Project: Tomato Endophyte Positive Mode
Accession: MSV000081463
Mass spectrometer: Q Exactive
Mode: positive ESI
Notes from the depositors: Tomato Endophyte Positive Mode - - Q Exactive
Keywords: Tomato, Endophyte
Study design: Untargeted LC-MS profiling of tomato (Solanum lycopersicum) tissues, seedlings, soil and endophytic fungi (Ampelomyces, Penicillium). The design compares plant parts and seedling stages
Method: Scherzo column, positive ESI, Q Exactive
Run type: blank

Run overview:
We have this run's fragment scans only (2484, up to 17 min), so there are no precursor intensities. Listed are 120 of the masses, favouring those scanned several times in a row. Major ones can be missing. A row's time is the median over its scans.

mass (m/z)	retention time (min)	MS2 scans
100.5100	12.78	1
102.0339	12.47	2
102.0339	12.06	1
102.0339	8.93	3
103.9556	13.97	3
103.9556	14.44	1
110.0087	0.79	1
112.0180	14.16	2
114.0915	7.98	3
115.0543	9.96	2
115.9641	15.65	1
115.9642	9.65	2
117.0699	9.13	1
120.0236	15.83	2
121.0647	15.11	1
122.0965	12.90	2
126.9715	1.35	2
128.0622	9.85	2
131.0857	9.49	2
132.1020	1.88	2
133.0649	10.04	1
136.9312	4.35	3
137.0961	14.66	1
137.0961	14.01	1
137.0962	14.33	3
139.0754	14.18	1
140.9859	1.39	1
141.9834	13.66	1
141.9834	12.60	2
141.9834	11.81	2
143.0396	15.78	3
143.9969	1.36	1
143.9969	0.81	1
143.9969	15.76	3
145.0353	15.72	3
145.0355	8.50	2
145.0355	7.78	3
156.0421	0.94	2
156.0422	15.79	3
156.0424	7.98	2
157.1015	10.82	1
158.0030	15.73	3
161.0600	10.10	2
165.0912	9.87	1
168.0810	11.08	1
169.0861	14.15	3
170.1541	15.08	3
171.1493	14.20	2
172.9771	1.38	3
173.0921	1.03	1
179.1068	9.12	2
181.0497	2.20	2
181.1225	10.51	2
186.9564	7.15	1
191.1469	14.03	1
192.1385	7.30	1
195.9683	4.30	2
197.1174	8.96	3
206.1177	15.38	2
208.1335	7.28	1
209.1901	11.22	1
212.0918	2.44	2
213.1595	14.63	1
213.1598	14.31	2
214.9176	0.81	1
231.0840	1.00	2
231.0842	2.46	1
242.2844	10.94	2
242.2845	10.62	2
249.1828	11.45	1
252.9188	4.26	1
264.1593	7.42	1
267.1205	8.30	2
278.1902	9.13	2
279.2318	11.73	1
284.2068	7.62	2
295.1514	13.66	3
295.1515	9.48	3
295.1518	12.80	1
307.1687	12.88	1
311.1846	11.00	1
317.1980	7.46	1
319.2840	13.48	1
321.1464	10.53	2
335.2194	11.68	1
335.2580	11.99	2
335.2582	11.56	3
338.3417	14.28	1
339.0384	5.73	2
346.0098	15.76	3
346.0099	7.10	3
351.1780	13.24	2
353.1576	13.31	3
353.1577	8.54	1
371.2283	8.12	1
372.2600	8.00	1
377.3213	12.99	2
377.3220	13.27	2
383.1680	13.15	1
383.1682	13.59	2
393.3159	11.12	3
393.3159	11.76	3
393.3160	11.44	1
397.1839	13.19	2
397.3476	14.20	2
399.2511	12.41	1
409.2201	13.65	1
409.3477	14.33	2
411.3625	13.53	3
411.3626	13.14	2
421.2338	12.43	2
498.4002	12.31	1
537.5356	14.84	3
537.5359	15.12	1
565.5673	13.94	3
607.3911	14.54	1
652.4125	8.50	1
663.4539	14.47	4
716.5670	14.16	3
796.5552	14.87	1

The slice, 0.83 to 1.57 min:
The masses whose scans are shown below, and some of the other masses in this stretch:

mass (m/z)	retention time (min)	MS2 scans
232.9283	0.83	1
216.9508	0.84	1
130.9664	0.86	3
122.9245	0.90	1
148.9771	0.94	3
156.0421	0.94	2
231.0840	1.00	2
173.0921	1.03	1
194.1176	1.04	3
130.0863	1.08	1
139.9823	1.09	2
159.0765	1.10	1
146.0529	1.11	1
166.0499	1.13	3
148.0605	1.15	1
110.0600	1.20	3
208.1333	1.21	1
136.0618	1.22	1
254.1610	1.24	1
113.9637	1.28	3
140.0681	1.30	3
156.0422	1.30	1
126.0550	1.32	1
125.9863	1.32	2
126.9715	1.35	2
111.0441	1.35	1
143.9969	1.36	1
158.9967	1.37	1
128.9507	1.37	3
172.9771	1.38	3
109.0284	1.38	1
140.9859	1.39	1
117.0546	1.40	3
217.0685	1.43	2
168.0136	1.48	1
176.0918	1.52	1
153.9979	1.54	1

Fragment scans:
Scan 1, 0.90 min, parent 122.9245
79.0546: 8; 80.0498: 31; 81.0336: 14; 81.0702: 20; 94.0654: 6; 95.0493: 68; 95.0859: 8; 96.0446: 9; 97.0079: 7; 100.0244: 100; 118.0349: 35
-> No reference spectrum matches. No confident formula.

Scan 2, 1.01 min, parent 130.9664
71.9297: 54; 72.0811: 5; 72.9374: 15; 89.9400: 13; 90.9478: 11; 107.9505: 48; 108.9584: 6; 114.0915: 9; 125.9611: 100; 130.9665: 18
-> Likely inorganic or metal-containing ion.

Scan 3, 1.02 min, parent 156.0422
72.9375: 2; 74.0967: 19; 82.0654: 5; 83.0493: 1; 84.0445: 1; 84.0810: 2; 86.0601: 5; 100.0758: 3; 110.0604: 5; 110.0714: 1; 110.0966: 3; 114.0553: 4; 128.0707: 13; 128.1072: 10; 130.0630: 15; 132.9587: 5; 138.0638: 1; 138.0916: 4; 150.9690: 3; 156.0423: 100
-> The ion is C5H11KNO2+. This ion alone may not settle the call.

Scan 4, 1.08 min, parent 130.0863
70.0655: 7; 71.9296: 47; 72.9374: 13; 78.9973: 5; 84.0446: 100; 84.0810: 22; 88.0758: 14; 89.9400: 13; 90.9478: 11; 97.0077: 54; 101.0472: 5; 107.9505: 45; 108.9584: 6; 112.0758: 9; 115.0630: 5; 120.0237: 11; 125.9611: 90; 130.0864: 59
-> Likely formula C6H11NO2 ([M+H]+, ion C6H12NO2+). Much of the strong signal is not assigned to this ion.

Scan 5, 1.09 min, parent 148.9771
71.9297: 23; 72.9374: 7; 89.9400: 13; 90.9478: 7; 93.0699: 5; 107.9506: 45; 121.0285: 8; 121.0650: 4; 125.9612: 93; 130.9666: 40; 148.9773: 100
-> Probably not a sample metabolite as such: iron adduct ion, FeC2H7NO3+.

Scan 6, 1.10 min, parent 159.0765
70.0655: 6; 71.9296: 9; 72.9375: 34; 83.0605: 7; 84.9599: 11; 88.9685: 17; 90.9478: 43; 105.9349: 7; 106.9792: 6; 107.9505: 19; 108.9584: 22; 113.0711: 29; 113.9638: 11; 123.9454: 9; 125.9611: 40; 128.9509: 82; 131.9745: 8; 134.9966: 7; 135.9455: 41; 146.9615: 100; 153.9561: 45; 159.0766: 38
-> Likely inorganic or metal-containing ion.

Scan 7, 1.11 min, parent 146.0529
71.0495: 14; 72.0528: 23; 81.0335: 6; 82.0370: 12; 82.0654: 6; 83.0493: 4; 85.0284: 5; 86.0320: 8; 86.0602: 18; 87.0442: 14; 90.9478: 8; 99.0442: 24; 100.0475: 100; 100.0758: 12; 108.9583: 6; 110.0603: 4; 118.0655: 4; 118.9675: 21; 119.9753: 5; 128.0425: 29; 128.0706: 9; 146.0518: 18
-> The ion is C6H9O4+. What was isolated is the M+1 isotope of that ion.

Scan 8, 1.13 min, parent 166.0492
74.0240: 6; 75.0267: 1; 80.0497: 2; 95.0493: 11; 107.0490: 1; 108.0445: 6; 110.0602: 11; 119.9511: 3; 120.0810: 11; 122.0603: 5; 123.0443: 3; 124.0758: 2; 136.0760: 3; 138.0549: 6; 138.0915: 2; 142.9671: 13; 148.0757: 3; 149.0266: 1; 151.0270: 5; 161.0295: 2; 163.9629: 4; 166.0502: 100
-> Fragments: 138.0549 C7H8NO2+, 110.0602 C6H8NO+, 95.0493 C6H7O+, 74.0240 C2H4NO2+. Likely formula C8H7NO3 ([M+H]+, ion C8H8NO3+).
Ranked candidates for C8H7NO3 [M+H]+: Coixol, COc1ccc2nc(O)oc2c1, p=0.31; 5-methoxy-3H-1,3-benzoxazol-2-one, COc1ccc2oc(=O)[nH]c2c1, p=0.12; other, p=0.57

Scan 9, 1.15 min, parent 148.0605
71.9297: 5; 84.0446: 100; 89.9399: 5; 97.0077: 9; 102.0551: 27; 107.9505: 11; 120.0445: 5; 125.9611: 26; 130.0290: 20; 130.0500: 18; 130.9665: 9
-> Peaks explained: 130.0500 C5H8NO3+, 102.0551 C4H8NO2+, 84.0446 C4H6NO+. Tentatively glutamic acid, NC(CCC(=O)O)C(=O)O (C5H9NO4, [M+H]+). Likely class: Carboxylic acids and derivatives.
Ranked candidates for C5H9NO4 [M+H]+: glutamic acid, NC(CCC(=O)O)C(=O)O, p=0.66; other, p=0.34

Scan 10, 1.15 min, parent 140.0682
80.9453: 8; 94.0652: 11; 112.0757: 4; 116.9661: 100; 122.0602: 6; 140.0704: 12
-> Likely inorganic or metal-containing ion.

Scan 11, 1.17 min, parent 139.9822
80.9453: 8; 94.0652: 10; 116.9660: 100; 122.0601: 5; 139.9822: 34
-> Likely inorganic or metal-containing ion. This scan alone may not settle the call.

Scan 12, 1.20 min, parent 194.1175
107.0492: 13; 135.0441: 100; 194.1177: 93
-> Peaks explained: 135.0441 C8H7O2+, 107.0492 C7H7O+. The ion is C11H16NO2+.

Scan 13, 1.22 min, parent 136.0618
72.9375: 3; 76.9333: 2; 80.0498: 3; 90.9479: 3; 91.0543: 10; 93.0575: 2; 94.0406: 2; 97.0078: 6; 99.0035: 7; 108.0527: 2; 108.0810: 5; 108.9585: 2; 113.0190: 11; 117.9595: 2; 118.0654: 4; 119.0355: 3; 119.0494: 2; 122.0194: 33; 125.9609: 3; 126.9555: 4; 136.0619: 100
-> Fragments: 119.0355 C5H3N4+, 94.0406 C4H4N3+. The ion is C5H6N5+.

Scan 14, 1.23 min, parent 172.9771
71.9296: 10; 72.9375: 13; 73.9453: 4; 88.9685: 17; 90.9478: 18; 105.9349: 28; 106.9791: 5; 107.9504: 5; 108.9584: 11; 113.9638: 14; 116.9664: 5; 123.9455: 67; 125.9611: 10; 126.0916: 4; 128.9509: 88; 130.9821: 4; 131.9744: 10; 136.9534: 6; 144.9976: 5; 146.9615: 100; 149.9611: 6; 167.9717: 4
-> Likely inorganic or metal-containing ion.

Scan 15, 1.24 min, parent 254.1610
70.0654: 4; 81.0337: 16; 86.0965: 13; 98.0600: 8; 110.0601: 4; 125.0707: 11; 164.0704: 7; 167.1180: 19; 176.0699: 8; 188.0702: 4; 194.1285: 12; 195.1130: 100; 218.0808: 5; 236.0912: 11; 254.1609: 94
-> Assigned ions: 195.1130 C10H15N2O2+, 167.1180 C9H15N2O+, 81.0337 C5H5O+. Likely formula C11H19N5O2 ([M+H]+, ion C11H20N5O2+).
Ranked candidates for C11H19N5O2 [M+H]+: Verpacamide A, NC(N)=NCCCC1NC(=O)C2CCCN2C1=O, p=0.38; other, p=0.62

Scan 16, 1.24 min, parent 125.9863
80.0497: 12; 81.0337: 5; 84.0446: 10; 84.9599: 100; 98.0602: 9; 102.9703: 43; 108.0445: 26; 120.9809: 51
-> Probably not a sample metabolite as such: calcium adduct ion, CaC3H4NO2+.

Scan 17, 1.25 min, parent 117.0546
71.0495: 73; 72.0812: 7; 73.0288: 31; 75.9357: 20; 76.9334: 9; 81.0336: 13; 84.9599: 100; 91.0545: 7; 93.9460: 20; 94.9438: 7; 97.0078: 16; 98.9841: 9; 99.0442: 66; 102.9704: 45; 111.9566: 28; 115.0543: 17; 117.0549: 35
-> Fragment formulas: 99.0442 C5H7O2+, 71.0495 C4H7O+. The ion is C5H9O3+.

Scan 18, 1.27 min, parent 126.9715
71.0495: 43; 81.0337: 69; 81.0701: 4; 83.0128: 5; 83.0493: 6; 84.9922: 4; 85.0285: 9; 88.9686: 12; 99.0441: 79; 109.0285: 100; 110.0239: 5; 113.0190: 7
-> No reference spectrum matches. No confident formula.

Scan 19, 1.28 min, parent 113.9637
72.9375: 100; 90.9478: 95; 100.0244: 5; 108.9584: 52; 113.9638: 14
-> Probably not a sample metabolite as such: iron adduct ion, FeC2H4NO+.

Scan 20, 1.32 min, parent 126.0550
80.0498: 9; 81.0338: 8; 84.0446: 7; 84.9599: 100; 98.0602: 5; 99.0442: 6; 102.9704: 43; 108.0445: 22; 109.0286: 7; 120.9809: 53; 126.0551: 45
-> Assigned product ions: 109.0286 C6H5O2+, 108.0445 C6H6NO+, 81.0338 C5H5O+, 80.0498 C5H6N+. Likely formula C6H7NO2 ([M+H]+, ion C6H8NO2+). Much of the strong signal is not assigned to this ion.

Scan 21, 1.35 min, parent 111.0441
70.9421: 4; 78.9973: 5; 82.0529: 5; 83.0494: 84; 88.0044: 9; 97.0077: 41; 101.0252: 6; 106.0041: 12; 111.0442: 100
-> Likely formula C6H6O2 ([M+H]+, ion C6H7O2+).
Ranked candidates for C6H6O2 [M+H]+: Hydroquinone, Oc1ccc(O)cc1, p=0.09; Resorcinol, Oc1cccc(O)c1, p=0.06; Catechol, Oc1ccccc1O, p=0.06; 5-Methylfurfural, Cc1ccc(C=O)o1, p=0.04; other, p=0.75

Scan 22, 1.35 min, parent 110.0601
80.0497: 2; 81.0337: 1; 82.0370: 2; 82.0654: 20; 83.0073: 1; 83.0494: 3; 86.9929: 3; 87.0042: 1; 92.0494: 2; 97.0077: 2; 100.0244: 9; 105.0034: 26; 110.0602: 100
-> Assigned product ions: 92.0494 C6H6N+, 83.0494 C5H7O+, 82.0654 C5H8N+, 80.0497 C5H6N+. The ion is C6H8NO+.

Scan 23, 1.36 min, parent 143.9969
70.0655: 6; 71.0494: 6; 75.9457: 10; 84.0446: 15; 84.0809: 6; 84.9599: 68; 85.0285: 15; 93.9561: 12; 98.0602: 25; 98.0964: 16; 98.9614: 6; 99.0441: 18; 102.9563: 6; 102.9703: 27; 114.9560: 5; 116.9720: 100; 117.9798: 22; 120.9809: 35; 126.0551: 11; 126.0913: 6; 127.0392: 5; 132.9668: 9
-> Likely inorganic or metal-containing ion. This scan alone may not settle the call.

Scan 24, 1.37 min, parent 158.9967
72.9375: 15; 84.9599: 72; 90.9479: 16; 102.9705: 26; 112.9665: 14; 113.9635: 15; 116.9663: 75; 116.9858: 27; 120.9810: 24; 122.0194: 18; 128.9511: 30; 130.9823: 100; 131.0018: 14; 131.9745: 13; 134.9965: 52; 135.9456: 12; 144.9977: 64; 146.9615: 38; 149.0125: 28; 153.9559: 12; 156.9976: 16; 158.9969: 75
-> Likely inorganic or metal-containing ion.

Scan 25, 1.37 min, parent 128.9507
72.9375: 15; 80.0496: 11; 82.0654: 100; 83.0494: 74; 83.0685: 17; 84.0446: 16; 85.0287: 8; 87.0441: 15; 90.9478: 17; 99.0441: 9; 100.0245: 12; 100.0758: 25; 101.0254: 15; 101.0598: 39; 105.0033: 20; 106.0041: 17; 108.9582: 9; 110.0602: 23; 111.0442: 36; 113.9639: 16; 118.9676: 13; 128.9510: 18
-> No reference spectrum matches. No confident formula.

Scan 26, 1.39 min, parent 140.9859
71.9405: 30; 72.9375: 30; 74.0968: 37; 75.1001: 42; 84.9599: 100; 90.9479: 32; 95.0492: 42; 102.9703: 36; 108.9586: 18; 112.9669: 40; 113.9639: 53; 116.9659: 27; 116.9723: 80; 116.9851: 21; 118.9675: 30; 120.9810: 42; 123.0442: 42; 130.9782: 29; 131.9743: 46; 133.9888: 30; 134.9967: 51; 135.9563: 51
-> Likely inorganic or metal-containing ion.

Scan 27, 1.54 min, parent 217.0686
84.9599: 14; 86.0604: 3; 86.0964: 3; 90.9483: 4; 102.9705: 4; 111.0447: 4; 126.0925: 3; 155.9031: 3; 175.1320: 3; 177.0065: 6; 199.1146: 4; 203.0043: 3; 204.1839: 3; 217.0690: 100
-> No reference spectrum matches. No confident formula. Fragments with one fitting formula: 86.0604 C4H8NO+.

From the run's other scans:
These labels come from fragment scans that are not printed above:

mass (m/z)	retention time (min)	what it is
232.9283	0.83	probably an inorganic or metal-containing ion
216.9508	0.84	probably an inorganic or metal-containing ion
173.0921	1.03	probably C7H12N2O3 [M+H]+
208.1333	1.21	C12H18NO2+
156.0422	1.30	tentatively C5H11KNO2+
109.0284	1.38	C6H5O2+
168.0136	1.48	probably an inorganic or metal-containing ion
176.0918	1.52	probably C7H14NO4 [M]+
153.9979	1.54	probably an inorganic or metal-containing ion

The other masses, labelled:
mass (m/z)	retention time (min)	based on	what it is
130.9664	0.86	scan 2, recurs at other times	probably an inorganic or metal-containing ion (perhaps background, or a peak's tail)
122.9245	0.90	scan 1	unknown
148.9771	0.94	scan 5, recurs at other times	probably an iron adduct ion (perhaps background, or a peak's tail)
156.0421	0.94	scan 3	probably C5H11KNO2+
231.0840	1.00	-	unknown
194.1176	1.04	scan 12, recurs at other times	C11H16NO2+ (perhaps background, or a peak's tail)
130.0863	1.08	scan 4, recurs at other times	probably C6H11NO2 [M+H]+ (the spectrum may be mixed) (perhaps background, or a peak's tail)
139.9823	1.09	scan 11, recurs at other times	probably an inorganic or metal-containing ion (perhaps background, or a peak's tail)
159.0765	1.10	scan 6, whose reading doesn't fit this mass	unknown
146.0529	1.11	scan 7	perhaps an isotope peak of C6H9O4+
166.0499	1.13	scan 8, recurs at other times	probably C8H7NO3 [M+H]+ (perhaps background, or a peak's tail)
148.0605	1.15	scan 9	tentatively glutamic acid, C5H9NO4 [M+H]+
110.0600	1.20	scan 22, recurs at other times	probably C6H8NO+ (perhaps background, or a peak's tail)
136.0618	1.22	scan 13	probably C5H6N5+
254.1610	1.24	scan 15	probably C11H19N5O2 [M+H]+
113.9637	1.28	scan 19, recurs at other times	probably an iron adduct ion (perhaps background, or a peak's tail)
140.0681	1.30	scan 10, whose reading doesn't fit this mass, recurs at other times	unknown (perhaps background, or a peak's tail)
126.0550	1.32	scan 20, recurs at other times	probably C6H7NO2 [M+H]+ (the spectrum may be mixed) (perhaps background, or a peak's tail)
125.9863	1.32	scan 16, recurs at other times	probably a calcium adduct ion (perhaps background, or a peak's tail)
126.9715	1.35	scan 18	unknown
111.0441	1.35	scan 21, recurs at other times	probably C6H6O2 [M+H]+ (perhaps background, or a peak's tail)
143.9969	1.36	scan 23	probably an inorganic or metal-containing ion
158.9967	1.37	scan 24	probably an inorganic or metal-containing ion
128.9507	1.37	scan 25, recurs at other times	unknown (perhaps background, or a peak's tail)
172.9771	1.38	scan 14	probably an inorganic or metal-containing ion
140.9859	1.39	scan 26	probably an inorganic or metal-containing ion
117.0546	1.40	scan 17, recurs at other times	probably C5H9O3+ (perhaps background, or a peak's tail)
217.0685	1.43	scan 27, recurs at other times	unknown (perhaps background, or a peak's tail)